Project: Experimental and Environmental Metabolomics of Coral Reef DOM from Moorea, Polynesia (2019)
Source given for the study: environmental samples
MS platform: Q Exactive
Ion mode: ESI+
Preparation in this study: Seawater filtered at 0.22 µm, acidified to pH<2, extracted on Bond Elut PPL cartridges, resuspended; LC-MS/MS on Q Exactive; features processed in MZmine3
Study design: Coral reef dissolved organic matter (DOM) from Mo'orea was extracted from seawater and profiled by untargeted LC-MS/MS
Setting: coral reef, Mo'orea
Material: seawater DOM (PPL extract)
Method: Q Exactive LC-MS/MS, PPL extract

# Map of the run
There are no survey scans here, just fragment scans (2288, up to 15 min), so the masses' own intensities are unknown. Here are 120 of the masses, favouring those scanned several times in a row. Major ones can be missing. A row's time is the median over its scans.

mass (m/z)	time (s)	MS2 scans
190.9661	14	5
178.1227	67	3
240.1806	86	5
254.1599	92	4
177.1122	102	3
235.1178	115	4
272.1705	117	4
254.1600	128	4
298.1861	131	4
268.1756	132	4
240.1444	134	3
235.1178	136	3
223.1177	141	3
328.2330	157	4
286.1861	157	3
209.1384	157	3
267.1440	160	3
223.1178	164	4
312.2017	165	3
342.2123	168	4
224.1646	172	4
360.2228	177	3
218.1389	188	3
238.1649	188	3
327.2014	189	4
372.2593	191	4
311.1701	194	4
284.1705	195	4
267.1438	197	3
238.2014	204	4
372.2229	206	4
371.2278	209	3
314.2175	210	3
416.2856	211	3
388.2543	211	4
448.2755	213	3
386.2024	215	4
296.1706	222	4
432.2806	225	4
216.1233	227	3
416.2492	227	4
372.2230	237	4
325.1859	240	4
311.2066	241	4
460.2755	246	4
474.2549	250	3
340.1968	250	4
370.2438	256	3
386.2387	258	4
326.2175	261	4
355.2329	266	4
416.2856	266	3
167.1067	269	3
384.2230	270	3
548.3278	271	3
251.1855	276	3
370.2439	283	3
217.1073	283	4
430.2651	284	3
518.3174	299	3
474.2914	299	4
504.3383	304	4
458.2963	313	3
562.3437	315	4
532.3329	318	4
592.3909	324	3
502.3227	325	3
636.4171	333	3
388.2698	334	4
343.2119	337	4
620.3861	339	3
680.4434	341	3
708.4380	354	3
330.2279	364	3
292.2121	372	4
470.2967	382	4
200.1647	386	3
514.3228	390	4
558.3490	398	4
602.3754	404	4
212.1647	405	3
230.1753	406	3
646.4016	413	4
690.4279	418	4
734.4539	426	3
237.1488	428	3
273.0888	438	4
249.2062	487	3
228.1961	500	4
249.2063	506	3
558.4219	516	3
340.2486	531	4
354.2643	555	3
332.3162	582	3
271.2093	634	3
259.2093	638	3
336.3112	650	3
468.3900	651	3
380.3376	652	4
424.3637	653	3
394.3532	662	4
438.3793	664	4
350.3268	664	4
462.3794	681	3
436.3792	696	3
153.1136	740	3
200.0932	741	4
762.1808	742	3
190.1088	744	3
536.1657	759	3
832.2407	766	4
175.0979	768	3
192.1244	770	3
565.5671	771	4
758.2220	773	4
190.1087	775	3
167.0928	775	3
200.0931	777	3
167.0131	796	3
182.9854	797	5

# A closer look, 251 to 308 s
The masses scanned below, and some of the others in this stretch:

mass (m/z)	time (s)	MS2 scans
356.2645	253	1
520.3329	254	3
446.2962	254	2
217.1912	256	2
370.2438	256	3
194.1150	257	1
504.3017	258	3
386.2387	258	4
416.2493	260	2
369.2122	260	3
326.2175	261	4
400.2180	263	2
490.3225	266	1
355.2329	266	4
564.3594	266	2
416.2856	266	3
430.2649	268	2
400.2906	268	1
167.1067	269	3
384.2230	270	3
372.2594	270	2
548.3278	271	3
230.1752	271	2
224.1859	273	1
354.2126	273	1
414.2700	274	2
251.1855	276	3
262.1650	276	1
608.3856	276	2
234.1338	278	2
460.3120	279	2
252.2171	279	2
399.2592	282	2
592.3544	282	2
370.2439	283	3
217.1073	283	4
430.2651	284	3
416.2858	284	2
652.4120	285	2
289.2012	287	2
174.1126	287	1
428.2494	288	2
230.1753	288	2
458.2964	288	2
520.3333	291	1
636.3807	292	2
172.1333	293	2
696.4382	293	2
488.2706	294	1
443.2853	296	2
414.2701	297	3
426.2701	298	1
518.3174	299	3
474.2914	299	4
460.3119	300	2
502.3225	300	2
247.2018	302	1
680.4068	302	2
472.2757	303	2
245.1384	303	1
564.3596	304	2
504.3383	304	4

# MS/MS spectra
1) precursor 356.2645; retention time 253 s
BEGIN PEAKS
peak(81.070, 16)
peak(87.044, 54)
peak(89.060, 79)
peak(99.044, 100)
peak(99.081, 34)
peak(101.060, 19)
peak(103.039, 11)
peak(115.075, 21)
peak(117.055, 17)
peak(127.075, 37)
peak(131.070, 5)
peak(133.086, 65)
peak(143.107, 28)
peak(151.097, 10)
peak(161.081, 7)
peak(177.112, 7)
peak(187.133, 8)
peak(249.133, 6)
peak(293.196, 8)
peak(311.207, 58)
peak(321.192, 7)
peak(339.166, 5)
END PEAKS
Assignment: Likely formula C16H34O7 ([M+NH4]+, ion C16H38NO7+). (p = 0.79). Class: Organooxygen compounds.
Fragment ions:
- 81.070: C6H9+
- 87.044: C4H7O2+
- 89.060: C4H9O2+
- 99.044: C5H7O2+
- 99.081: C6H11O+
- 101.060: C5H9O2+
- 103.039: C4H7O3+
- 115.075: C6H11O2+
- 117.055: C5H9O3+
- 127.075: C7H11O2+
- 131.070: C6H11O3+
- 133.086: C6H13O3+
- 143.107: C8H15O2+
- 151.097: C6H15O4+
- 161.081: C7H13O4+
- 177.112: C8H17O4+
- 187.133: C10H19O3+
- 293.196: C14H29O6+
- 311.207: C14H31O7+ (loss of C2H7N)

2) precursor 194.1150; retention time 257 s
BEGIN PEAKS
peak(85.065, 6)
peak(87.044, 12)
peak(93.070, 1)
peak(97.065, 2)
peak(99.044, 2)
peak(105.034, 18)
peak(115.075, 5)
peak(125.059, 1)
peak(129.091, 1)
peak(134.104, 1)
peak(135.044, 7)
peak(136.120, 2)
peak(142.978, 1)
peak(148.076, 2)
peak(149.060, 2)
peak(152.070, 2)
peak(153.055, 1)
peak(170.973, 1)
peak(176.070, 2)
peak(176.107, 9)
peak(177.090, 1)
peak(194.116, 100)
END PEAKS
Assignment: Best ion formula, uncertain: C9H17NNaO2+. Another ion of the same compound would help confirm this.

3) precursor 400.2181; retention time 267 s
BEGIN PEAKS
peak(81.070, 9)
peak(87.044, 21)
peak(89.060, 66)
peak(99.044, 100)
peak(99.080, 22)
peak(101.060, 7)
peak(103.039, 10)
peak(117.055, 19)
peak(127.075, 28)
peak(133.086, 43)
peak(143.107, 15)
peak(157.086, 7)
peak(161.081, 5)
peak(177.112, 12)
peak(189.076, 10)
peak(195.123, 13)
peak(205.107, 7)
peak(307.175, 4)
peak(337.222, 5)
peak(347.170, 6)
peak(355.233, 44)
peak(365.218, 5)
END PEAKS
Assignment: Likely formula C16H30O10 ([M+NH4]+, ion C16H34NO10+). (p = 0.89).
Fragment ions:
- 81.070: C6H9+
- 87.044: C4H7O2+
- 89.060: C4H9O2+
- 99.044: C5H7O2+
- 99.080: C6H11O+
- 101.060: C5H9O2+
- 103.039: C4H7O3+
- 117.055: C5H9O3+
- 127.075: C7H11O2+
- 133.086: C6H13O3+
- 143.107: C8H15O2+
- 157.086: C8H13O3+
- 161.081: C7H13O4+
- 177.112: C8H17O4+
- 189.076: C8H13O5+
- 195.123: C8H19O5+
- 205.107: C9H17O5+ (loss of C7H17NO5)
- 307.175: C14H27O7+ (loss of C2H7NO3)
- 347.170: C16H27O8+ (loss of 2 H2O + NH3)
Ranked candidates for C16H30O10 [M+NH4]+:
- O=C(O)CCOCCOCCOCCOCCOCCOCCC(=O)O: 14%
- other: 86%

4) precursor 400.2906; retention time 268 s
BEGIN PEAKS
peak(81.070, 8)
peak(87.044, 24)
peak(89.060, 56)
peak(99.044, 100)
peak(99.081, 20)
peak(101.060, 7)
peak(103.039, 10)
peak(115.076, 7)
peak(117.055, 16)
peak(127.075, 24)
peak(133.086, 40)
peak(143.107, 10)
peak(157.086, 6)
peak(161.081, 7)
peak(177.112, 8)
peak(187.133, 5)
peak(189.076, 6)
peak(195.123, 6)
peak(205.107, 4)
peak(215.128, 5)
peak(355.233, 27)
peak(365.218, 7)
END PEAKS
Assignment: Likely formula C18H38O8 ([M+NH4]+, ion C18H42NO8+). (p = 0.89). Class: Organooxygen compounds.
Fragment ions:
- 81.070: C6H9+
- 87.044: C4H7O2+
- 89.060: C4H9O2+
- 99.044: C5H7O2+
- 99.081: C6H11O+
- 101.060: C5H9O2+
- 103.039: C4H7O3+
- 115.076: C6H11O2+
- 117.055: C5H9O3+
- 127.075: C7H11O2+
- 133.086: C6H13O3+
- 143.107: C8H15O2+
- 157.086: C8H13O3+
- 161.081: C7H13O4+
- 177.112: C8H17O4+
- 187.133: C10H19O3+
- 189.076: C8H13O5+
- 195.123: C8H19O5+
- 215.128: C11H19O4+
- 355.233: C16H35O8+ (loss of C2H7N)

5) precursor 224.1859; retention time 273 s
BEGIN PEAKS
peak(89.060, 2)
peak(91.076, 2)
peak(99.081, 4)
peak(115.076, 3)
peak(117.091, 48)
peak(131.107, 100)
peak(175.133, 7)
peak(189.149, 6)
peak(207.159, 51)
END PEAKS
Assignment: Likely formula C10H22O4 ([M+NH4]+, ion C10H26NO4+). (p = 0.99). Class: Organooxygen compounds.
Fragment ions:
- 117.091: C6H13O2+
- 131.107: C7H15O2+
- 175.133: C9H19O3+
- 189.149: C10H21O3+ (loss of H2O + NH3)
- 207.159: C10H23O4+ (loss of NH3)
Ranked candidates for C10H22O4 [M+NH4]+:
- COCC(C)OCC(C)OCC(C)O: 8%
- 3-[3-(3-methoxypropoxy)propoxy]propan-1-ol, COCCCOCCCOCCCO: 7%
- 1-[1-(2-methoxypropoxy)propan-2-yloxy]propan-2-ol, COC(C)COCC(C)OCC(C)O: 7%
- 1-[2-(2-methoxypropoxy)propoxy]propan-2-ol, COC(C)COC(C)COCC(C)O: 3%
- other: 75%

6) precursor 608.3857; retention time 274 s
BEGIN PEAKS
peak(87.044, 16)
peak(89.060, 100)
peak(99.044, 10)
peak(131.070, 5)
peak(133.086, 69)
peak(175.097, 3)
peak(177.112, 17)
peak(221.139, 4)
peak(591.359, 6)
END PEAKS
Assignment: Level 3: C26H54O14 | [M+NH4]+ | HO-PEG13-OH or isomer | OCCOCCOCCOCCOCCOCCOCCOCCOCCOCCOCCOCCOCCO.
Fragment ions:
- 87.044: C4H7O2+
- 89.060: C4H9O2+
- 133.086: C6H13O3+
- 177.112: C8H17O4+
- 221.139: C10H21O5+

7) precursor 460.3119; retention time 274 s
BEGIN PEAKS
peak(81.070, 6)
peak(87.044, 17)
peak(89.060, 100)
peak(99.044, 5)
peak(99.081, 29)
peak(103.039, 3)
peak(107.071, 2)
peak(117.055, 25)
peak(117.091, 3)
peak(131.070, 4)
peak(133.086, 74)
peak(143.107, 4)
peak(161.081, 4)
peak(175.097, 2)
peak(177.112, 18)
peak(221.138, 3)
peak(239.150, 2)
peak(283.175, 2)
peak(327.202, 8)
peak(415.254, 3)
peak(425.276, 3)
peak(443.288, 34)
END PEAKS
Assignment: Likely formula C20H42O10 ([M+NH4]+, ion C20H46NO10+). (p = 0.97). Class: Organooxygen compounds.
Fragment ions:
- 81.070: C6H9+
- 87.044: C4H7O2+
- 89.060: C4H9O2+
- 99.044: C5H7O2+
- 99.081: C6H11O+
- 117.055: C5H9O3+
- 131.070: C6H11O3+
- 133.086: C6H13O3+
- 177.112: C8H17O4+
- 327.202: C14H31O8+ (loss of C6H15NO2)

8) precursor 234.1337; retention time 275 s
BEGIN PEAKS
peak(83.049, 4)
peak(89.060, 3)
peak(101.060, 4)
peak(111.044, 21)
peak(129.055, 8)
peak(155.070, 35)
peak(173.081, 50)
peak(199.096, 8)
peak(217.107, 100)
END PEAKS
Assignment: The ion is C10H20NO5+. (p = 1.00).
Fragment ions:
- 101.060: C5H9O2+ (loss of C5H11NO3)
- 111.044: C6H7O2+
- 129.055: C6H9O3+ (loss of C4H11NO2)
- 155.070: C8H11O3+
- 173.081: C8H13O4+ (loss of C2H7NO)
- 199.096: C10H15O4+ (loss of H2O + NH3)
- 217.107: C10H17O5+ (loss of NH3)

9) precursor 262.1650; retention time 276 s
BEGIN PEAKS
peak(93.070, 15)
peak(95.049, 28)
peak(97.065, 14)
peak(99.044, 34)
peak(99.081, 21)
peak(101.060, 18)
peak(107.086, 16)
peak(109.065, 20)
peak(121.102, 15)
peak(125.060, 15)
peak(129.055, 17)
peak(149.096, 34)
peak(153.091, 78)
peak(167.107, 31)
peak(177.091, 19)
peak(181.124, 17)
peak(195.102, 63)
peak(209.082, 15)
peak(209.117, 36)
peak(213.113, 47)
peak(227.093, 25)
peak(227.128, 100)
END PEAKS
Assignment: Likely formula C12H20O5 ([M+NH4]+, ion C12H24NO5+). (p = 0.99).
Fragment ions:
- 93.070: C7H9+
- 95.049: C6H7O+
- 97.065: C6H9O+ (loss of C6H15NO4)
- 99.044: C5H7O2+ (loss of C7H17NO3)
- 99.081: C6H11O+ (loss of C6H13NO4)
- 101.060: C5H9O2+ (loss of C7H15NO3)
- 107.086: C8H11+
- 109.065: C7H9O+
- 121.102: C9H13+
- 125.060: C7H9O2+
- 129.055: C6H9O3+ (loss of C6H15NO2)
- 149.096: C10H13O+
- 153.091: C9H13O2+
- 167.107: C10H15O2+
- 177.091: C11H13O2+
- 195.102: C11H15O3+
- 209.117: C12H17O3+ (loss of 2 H2O + NH3)
- 213.113: C11H17O4+
- 227.128: C12H19O4+ (loss of H2O + NH3)

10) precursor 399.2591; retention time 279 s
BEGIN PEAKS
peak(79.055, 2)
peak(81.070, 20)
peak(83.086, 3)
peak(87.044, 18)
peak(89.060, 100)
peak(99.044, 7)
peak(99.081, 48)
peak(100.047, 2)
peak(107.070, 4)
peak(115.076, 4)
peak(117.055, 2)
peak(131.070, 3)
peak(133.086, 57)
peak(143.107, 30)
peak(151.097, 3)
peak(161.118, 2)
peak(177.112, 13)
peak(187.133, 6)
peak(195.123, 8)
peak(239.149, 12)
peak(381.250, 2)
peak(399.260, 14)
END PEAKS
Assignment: The ion is C18H39O9+. (p = 1.00). Class: Organooxygen compounds.
Fragment ions:
- 81.070: C6H9+
- 87.044: C4H7O2+
- 89.060: C4H9O2+
- 99.044: C5H7O2+
- 99.081: C6H11O+
- 115.076: C6H11O2+
- 133.086: C6H13O3+
- 143.107: C8H15O2+
- 177.112: C8H17O4+
- 187.133: C10H19O3+
- 195.123: C8H19O5+
- 239.149: C10H23O6+ (loss of C8H16O3)
- 399.260: C18H39O9+ (precursor)

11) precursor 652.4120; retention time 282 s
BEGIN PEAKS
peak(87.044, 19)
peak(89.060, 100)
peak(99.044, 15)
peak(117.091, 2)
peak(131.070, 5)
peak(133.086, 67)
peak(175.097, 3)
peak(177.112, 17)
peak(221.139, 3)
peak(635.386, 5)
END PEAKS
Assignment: Tentative: HO-PEG14-OH (C28H58O15, [M+NH4]+), OCCOCCOCCOCCOCCOCCOCCOCCOCCOCCOCCOCCOCCOCCO, or a close isomer.
Fragment ions:
- 87.044: C4H7O2+
- 89.060: C4H9O2+
- 117.091: C6H13O2+
- 131.070: C6H11O3+
- 133.086: C6H13O3+
- 175.097: C8H15O4+
- 177.112: C8H17O4+
- 221.139: C10H21O5+
- 635.386: C28H59O15+ (loss of NH3)

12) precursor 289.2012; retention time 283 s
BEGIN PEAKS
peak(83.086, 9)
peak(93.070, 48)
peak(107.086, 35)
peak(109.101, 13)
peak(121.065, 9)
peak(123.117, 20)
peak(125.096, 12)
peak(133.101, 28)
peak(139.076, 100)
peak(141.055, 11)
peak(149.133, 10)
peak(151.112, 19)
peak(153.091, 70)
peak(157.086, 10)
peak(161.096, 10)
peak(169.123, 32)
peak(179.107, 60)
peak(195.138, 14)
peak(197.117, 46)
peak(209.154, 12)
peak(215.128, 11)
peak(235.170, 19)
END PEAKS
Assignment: The ion is C15H29O5+. (p = 0.94).
Fragment ions:
- 83.086: C6H11+
- 93.070: C7H9+
- 107.086: C8H11+
- 109.101: C8H13+ (loss of C7H16O5)
- 121.065: C8H9O+
- 123.117: C9H15+ (loss of C6H14O5)
- 125.096: C8H13O+ (loss of C7H16O4)
- 133.101: C10H13+
- 139.076: C8H11O2+
- 141.055: C7H9O3+
- 149.133: C11H17+
- 151.112: C10H15O+
- 153.091: C9H13O2+
- 157.086: C8H13O3+ (loss of C7H16O2)
- 169.123: C10H17O2+ (loss of C5H12O3)
- 195.138: C12H19O2+
- 209.154: C13H21O2+
- 215.128: C11H19O4+ (loss of C4H10O)
- 235.170: C15H23O2+ (loss of 3 H2O)

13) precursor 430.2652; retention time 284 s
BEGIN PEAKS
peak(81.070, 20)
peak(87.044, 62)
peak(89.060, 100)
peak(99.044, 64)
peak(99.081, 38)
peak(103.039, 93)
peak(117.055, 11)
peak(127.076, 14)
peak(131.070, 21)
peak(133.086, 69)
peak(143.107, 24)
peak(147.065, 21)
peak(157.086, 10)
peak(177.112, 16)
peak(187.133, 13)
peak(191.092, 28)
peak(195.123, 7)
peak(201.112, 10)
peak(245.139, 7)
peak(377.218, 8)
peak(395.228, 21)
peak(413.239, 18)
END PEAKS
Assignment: Likely formula C18H36O10 ([M+NH4]+, ion C18H40NO10+). (p = 0.93).
Fragment ions:
- 81.070: C6H9+
- 87.044: C4H7O2+
- 89.060: C4H9O2+
- 99.044: C5H7O2+
- 99.081: C6H11O+
- 103.039: C4H7O3+
- 117.055: C5H9O3+
- 127.076: C7H11O2+
- 131.070: C6H11O3+
- 133.086: C6H13O3+
- 143.107: C8H15O2+
- 147.065: C6H11O4+
- 157.086: C8H13O3+
- 177.112: C8H17O4+
- 187.133: C10H19O3+
- 191.092: C8H15O5+
- 195.123: C8H19O5+
- 201.112: C10H17O4+
- 377.218: C18H33O8+ (loss of 2 H2O + NH3)
- 395.228: C18H35O9+ (loss of H2O + NH3)
- 413.239: C18H37O10+ (loss of NH3)

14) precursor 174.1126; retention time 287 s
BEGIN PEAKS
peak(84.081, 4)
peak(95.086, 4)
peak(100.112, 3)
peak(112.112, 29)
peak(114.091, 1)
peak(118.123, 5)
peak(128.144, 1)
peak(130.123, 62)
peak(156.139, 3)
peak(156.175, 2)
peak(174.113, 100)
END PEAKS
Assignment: The ion is C8H16NO3+. Possibly formed in the source. (p = 0.99).
Fragment ions:
- 84.081: C5H10N+ (loss of C3H6O3)
- 95.086: C7H11+ (loss of CH5NO3)
- 100.112: C6H14N+ (loss of C2H2O3)
- 112.112: C7H14N+ (loss of CH2O3)
- 118.123: C6H16NO+ (loss of C2O2)
- 130.123: C7H16NO+ (loss of CO2)
- 174.113: C8H16NO3+ (precursor)

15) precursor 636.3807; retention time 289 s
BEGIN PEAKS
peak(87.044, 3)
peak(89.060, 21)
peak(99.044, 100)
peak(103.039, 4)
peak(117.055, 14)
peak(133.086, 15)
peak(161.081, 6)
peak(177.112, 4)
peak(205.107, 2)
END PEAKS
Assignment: Likely formula C27H54O15 ([M+NH4]+, ion C27H58NO15+). (p = 0.99). Class: Carboxylic acids and derivatives.
Fragment ions:
- 89.060: C4H9O2+
- 99.044: C5H7O2+
- 103.039: C4H7O3+
- 117.055: C5H9O3+
- 133.086: C6H13O3+
- 161.081: C7H13O4+

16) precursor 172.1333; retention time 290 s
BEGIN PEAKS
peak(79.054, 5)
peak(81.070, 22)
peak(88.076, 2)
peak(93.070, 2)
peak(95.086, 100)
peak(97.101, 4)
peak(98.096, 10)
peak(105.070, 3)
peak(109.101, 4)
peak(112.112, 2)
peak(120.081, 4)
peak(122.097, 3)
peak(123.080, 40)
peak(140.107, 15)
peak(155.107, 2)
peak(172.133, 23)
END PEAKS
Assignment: The ion is C9H18NO2+. (p = 0.97).
Fragment ions:
- 79.054: C6H7+
- 81.070: C6H9+ (loss of C3H9NO2)
- 95.086: C7H11+ (loss of C2H7NO2)
- 98.096: C6H12N+ (loss of C3H6O2)
- 120.081: C8H10N+
- 123.080: C8H11O+
- 140.107: C8H14NO+ (loss of CH4O)
- 172.133: C9H18NO2+ (precursor)

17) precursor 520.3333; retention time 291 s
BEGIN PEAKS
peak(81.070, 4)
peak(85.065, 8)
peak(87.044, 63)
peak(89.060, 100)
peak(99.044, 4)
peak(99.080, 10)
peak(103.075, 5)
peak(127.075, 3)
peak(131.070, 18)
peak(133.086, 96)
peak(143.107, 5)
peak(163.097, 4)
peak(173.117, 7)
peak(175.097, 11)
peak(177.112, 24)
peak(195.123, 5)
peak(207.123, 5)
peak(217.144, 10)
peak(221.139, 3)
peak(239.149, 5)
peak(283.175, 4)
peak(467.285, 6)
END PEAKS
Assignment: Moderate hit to undecaethylene glycol, OCCOCCOCCOCCOCCOCCOCCOCCOCCOCCOCCO; C22H46O12 as [M+NH4]+. The formula is firmer than the structure. Class: Organic oxygen compounds / Organooxygen compounds.
Fragment ions:
- 87.044: C4H7O2+
- 89.060: C4H9O2+
- 131.070: C6H11O3+
- 133.086: C6H13O3+
- 175.097: C8H15O4+
- 177.112: C8H17O4+
- 221.139: C10H21O5+

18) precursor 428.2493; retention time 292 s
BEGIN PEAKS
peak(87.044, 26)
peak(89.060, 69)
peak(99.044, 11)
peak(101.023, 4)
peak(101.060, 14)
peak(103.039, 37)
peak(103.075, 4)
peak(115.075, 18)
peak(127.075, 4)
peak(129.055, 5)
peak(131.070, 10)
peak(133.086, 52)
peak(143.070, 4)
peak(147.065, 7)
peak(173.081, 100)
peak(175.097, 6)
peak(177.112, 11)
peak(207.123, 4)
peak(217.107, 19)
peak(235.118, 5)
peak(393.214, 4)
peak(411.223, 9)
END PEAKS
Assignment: Likely formula C18H34O10 ([M+NH4]+, ion C18H38NO10+). (p = 0.99).
Fragment ions:
- 87.044: C4H7O2+
- 89.060: C4H9O2+
- 99.044: C5H7O2+
- 101.060: C5H9O2+
- 103.039: C4H7O3+
- 103.075: C5H11O2+
- 115.075: C6H11O2+
- 127.075: C7H11O2+
- 129.055: C6H9O3+
- 131.070: C6H11O3+
- 133.086: C6H13O3+
- 143.070: C7H11O3+
- 147.065: C6H11O4+
- 173.081: C8H13O4+
- 175.097: C8H15O4+
- 177.112: C8H17O4+
- 207.123: C9H19O5+
- 217.107: C10H17O5+
- 235.118: C10H19O6+ (loss of C8H19NO4)
- 411.223: C18H35O10+ (loss of NH3)

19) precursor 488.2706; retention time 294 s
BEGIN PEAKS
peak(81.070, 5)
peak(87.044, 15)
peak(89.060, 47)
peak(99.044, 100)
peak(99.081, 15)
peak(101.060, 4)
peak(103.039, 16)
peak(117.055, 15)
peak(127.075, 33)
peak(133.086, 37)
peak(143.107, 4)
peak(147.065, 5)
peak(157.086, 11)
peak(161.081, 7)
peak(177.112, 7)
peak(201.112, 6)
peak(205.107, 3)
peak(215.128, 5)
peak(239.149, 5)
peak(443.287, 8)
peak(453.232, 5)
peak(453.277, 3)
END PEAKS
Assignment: [M+NH4]+ of C20H38O12; a weak lead is O=C(O)CCOCCOCCOCCOCCOCCOCCOCCOCCC(=O)O or something close to it. (p = 0.50).
Fragment ions:
- 81.070: C6H9+
- 87.044: C4H7O2+
- 89.060: C4H9O2+
- 99.044: C5H7O2+
- 99.081: C6H11O+
- 103.039: C4H7O3+
- 117.055: C5H9O3+
- 127.075: C7H11O2+
- 133.086: C6H13O3+
- 143.107: C8H15O2+
- 147.065: C6H11O4+
- 157.086: C8H13O3+
- 161.081: C7H13O4+
- 177.112: C8H17O4+
- 201.112: C10H17O4+
- 215.128: C11H19O4+
- 239.149: C10H23O6+
Ranked candidates for C20H38O12 [M+NH4]+:
- O=C(O)CCOCCOCCOCCOCCOCCOCCOCCOCCC(=O)O: 14%
- O=C(CCC(=O)OCCOCCOCCOCCO)OCCOCCOCCOCCO: 3%
- other: 83%

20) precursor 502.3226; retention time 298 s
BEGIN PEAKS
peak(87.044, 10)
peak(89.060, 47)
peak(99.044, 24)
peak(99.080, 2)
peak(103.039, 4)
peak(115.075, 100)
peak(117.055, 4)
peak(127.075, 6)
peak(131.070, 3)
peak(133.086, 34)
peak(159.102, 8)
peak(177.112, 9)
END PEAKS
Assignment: Likely formula C22H44O11 ([M+NH4]+, ion C22H48NO11+). (p = 0.96). Class: Organooxygen compounds.
Fragment ions:
- 87.044: C4H7O2+
- 89.060: C4H9O2+
- 99.044: C5H7O2+
- 103.039: C4H7O3+
- 115.075: C6H11O2+
- 117.055: C5H9O3+
- 127.075: C7H11O2+
- 133.086: C6H13O3+
- 159.102: C8H15O3+
- 177.112: C8H17O4+

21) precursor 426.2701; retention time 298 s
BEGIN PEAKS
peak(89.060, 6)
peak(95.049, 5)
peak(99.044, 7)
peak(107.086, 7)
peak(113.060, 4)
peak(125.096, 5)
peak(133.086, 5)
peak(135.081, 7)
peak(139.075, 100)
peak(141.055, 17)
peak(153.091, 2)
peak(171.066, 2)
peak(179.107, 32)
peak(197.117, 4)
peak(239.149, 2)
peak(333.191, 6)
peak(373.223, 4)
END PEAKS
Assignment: Best ion formula, uncertain: C19H40NO9+. Another ion of the same compound would help confirm this. (p = 0.89).
Fragment ions:
- 89.060: C4H9O2+
- 95.049: C6H7O+
- 99.044: C5H7O2+
- 107.086: C8H11+
- 125.096: C8H13O+
- 133.086: C6H13O3+
- 135.081: C9H11O+
- 139.075: C8H11O2+
- 141.055: C7H9O3+
- 179.107: C11H15O2+
- 333.191: C16H29O7+

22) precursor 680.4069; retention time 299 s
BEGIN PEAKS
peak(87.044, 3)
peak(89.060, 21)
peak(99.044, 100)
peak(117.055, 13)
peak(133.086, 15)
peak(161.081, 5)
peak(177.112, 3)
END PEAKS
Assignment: Likely formula C29H58O16 ([M+NH4]+, ion C29H62NO16+). (p = 0.91). Class: Carboxylic acids and derivatives.
Fragment ions:
- 89.060: C4H9O2+
- 99.044: C5H7O2+
- 117.055: C5H9O3+
- 133.086: C6H13O3+
- 161.081: C7H13O4+
Ranked candidates for C29H58O16 [M+NH4]+:
- O=C(O)CCOCCOCCOCCOCCOCCOCCOCCOCCOCCOCCOCCOCCOCCO: 23%
- O=C(CCOCCOCCOCCOCCOCCOCCOCCO)OCCOCCOCCOCCOCCOCCO (in silico): 4%
- COC(=O)COCCOCCOCCOCCOCCOCCOCCOCCOCCOCCOCCOCCOCCO: 4%
- O=C(CCOCCOCCOCCOCCOCCOCCOCCOCCOCCOCCOCCOCCO)OCCO (in silico): 3%
- other: 66%

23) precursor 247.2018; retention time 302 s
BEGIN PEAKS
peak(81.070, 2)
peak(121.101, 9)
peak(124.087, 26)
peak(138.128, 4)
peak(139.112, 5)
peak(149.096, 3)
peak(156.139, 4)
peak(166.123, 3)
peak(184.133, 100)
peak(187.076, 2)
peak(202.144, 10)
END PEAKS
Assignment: The ion is C12H27N2O3+. (p = 0.98).
Fragment ions:
- 121.101: C9H13+
- 139.112: C9H15O+
- 184.133: C10H18NO2+
- 202.144: C10H20NO3+ (loss of C2H7N)

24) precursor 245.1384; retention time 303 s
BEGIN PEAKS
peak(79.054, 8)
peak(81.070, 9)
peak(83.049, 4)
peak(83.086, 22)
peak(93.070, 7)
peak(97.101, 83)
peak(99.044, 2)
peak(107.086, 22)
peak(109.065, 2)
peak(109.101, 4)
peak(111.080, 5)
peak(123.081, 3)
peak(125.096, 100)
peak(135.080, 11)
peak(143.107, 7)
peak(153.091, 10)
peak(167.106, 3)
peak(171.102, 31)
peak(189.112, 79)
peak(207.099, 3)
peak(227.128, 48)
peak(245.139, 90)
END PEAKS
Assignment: Level 3: related to the [M+H]+ ion of Diethyl 2-methyl-3-oxosuccinate, CCOC(=O)C(=O)C(C)C(=O)OCC, with +C3H6 (+42.0470 Da). Formula C12H20O5, [M+H]+. The link is tentative.
Fragment ions:
- 79.054: C6H7+ (loss of C6H14O5)
- 81.070: C6H9+ (loss of C6H12O5)
- 83.086: C6H11+ (loss of C6H10O5)
- 93.070: C7H9+ (loss of C5H12O5)
- 97.101: C7H13+ (loss of C5H8O5)
- 107.086: C8H11+ (loss of C4H10O5)
- 109.101: C8H13+ (loss of C4H8O5)
- 111.080: C7H11O+ (loss of C5H10O4)
- 125.096: C8H13O+ (loss of C4H8O4)
- 135.080: C9H11O+
- 153.091: C9H13O2+ (loss of C3H8O3)
- 171.102: C9H15O3+ (loss of C3H6O2)
- 189.112: C9H17O4+ (loss of C3H4O)
- 245.139: C12H21O5+ (precursor)

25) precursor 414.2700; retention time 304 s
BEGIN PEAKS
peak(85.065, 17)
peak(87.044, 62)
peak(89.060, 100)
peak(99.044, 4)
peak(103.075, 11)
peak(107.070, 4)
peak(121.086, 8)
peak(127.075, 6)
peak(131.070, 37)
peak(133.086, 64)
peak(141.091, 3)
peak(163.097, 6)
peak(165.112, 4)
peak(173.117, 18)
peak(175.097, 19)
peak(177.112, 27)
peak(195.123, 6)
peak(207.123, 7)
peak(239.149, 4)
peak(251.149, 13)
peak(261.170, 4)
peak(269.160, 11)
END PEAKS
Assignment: Likely formula C18H36O9 ([M+NH4]+, ion C18H40NO9+). (p = 0.97).
Fragment ions:
- 85.065: C5H9O+
- 87.044: C4H7O2+
- 89.060: C4H9O2+
- 103.075: C5H11O2+
- 107.070: C4H11O3+
- 121.086: C5H13O3+
- 127.075: C7H11O2+
- 131.070: C6H11O3+
- 133.086: C6H13O3+
- 163.097: C7H15O4+
- 165.112: C7H17O4+
- 173.117: C9H17O3+
- 175.097: C8H15O4+
- 177.112: C8H17O4+
- 195.123: C8H19O5+
- 207.123: C9H19O5+
- 251.149: C11H23O6+ (loss of C7H17NO3)
- 269.160: C11H25O7+ (loss of C7H15NO2)

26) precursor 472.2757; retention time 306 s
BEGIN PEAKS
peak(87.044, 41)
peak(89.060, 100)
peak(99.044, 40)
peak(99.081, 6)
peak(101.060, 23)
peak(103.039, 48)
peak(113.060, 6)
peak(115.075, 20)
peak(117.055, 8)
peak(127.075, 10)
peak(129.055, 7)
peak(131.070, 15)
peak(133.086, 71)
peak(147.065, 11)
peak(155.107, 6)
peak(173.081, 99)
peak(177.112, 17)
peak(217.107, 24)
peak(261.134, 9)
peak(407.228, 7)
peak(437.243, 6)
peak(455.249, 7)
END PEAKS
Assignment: Likely formula C20H38O11 ([M+NH4]+, ion C20H42NO11+). (p = 0.99).
Fragment ions:
- 87.044: C4H7O2+
- 89.060: C4H9O2+
- 99.044: C5H7O2+
- 99.081: C6H11O+
- 101.060: C5H9O2+
- 103.039: C4H7O3+
- 113.060: C6H9O2+
- 115.075: C6H11O2+
- 117.055: C5H9O3+
- 127.075: C7H11O2+
- 129.055: C6H9O3+
- 131.070: C6H11O3+
- 133.086: C6H13O3+
- 147.065: C6H11O4+
- 155.107: C9H15O2+
- 173.081: C8H13O4+
- 177.112: C8H17O4+
- 217.107: C10H17O5+
- 407.228: C19H35O9+
- 455.249: C20H39O11+ (loss of NH3)

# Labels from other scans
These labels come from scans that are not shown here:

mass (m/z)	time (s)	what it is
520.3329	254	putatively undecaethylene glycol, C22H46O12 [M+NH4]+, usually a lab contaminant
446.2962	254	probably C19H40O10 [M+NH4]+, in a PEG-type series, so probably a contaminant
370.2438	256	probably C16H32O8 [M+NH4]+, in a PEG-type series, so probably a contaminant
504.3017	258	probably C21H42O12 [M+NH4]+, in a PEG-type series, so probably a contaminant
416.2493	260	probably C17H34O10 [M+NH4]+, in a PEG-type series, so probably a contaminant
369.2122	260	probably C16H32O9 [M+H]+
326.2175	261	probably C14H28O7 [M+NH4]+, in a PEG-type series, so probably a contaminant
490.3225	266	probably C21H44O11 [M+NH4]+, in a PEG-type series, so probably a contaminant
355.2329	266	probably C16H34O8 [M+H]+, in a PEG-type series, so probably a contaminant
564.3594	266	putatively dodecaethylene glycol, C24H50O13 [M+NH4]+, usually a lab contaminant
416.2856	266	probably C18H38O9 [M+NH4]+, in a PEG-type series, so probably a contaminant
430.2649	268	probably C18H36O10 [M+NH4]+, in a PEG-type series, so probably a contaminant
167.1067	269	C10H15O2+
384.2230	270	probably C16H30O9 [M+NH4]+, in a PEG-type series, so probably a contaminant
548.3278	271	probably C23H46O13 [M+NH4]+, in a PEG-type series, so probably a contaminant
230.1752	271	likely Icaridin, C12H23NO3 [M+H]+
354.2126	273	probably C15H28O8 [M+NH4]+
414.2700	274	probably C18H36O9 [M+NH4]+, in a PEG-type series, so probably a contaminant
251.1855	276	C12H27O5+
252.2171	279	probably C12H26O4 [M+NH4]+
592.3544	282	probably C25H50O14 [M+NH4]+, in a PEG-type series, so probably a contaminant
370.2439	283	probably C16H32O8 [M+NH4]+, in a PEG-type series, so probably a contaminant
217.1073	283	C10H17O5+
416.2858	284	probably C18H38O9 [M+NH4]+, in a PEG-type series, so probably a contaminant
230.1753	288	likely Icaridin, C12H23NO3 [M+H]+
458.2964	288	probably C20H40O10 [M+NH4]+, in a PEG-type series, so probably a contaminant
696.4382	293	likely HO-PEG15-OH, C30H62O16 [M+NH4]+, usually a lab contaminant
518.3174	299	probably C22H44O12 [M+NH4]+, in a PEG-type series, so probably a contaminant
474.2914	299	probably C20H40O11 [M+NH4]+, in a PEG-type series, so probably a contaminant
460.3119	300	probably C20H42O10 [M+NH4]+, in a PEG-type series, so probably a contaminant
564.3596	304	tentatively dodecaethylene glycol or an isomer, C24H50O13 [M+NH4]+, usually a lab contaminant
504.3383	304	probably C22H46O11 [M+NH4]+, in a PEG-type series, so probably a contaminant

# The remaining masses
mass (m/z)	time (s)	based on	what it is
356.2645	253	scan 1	probably C16H34O7 [M+NH4]+
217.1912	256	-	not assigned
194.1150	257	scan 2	tentatively C9H17NNaO2+
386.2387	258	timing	probably [M+NH4]+ of the molecule that gives 369.2122 (C16H32O9)
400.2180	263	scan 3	probably C16H30O10 [M+NH4]+
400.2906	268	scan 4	probably C18H38O8 [M+NH4]+
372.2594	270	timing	probably [M+NH4]+ of the molecule that gives 355.2329 (C16H34O8), in a PEG-type series, so probably a contaminant
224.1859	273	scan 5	probably C10H22O4 [M+NH4]+
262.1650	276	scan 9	probably C12H20O5 [M+NH4]+
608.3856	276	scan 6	tentatively HO-PEG13-OH or an isomer, C26H54O14 [M+NH4]+, usually a lab contaminant
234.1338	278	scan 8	C10H20NO5+
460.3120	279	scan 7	probably C20H42O10 [M+NH4]+, in a PEG-type series, so probably a contaminant
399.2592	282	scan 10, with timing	probably [M+H]+ of the molecule that gives 416.2858 (C18H38O9), in a PEG-type series, so probably a contaminant
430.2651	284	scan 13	probably C18H36O10 [M+NH4]+, in a PEG-type series, so probably a contaminant
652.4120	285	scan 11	tentatively HO-PEG14-OH or an isomer, C28H58O15 [M+NH4]+, usually a lab contaminant
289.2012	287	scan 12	C15H29O5+
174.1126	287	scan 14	C8H16NO3+
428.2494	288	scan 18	probably C18H34O10 [M+NH4]+, in a PEG-type series, so probably a contaminant
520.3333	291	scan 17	tentatively undecaethylene glycol or an isomer, C22H46O12 [M+NH4]+, usually a lab contaminant
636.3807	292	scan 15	probably C27H54O15 [M+NH4]+, in a PEG-type series, so probably a contaminant
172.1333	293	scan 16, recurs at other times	C9H18NO2+ (perhaps background, or a peak's tail)
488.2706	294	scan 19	tentatively O=C(O)CCOCCOCCOCCOCCOCCOCCOCCOCCC(=O)O or an isomer, C20H38O12 [M+NH4]+, usually a lab contaminant
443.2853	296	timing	probably [M+H]+ of the molecule that gives 460.3119 (C20H42O10), in a PEG-type series, so probably a contaminant
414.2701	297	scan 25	probably C18H36O9 [M+NH4]+, in a PEG-type series, so probably a contaminant
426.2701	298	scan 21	tentatively C19H40NO9+
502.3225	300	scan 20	probably C22H44O11 [M+NH4]+, in a PEG-type series, so probably a contaminant
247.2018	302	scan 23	C12H27N2O3+
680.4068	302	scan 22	probably C29H58O16 [M+NH4]+, in a PEG-type series, so probably a contaminant
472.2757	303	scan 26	probably C20H38O11 [M+NH4]+, in a PEG-type series, so probably a contaminant
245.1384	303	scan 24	probably C12H20O5 [M+H]+

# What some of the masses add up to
- At 260 s, 2 masses probably come from one molecule, C16H32O9: 369.2122 [M+H]+ and 386.2387 [M+NH4]+.
- At 266 s, 2 masses probably come from one molecule, C16H34O8, in a PEG-type series, so probably a contaminant: 355.2329 [M+H]+ and 372.2594 [M+NH4]+.
- At 284 s, 2 masses probably come from one molecule, C18H38O9, in a PEG-type series, so probably a contaminant: 416.2858 [M+NH4]+ and 399.2592 [M+H]+.
- At 300 s, 2 masses probably come from one molecule, C20H42O10, in a PEG-type series, so probably a contaminant: 460.3119 [M+NH4]+ and 443.2853 [M+H]+.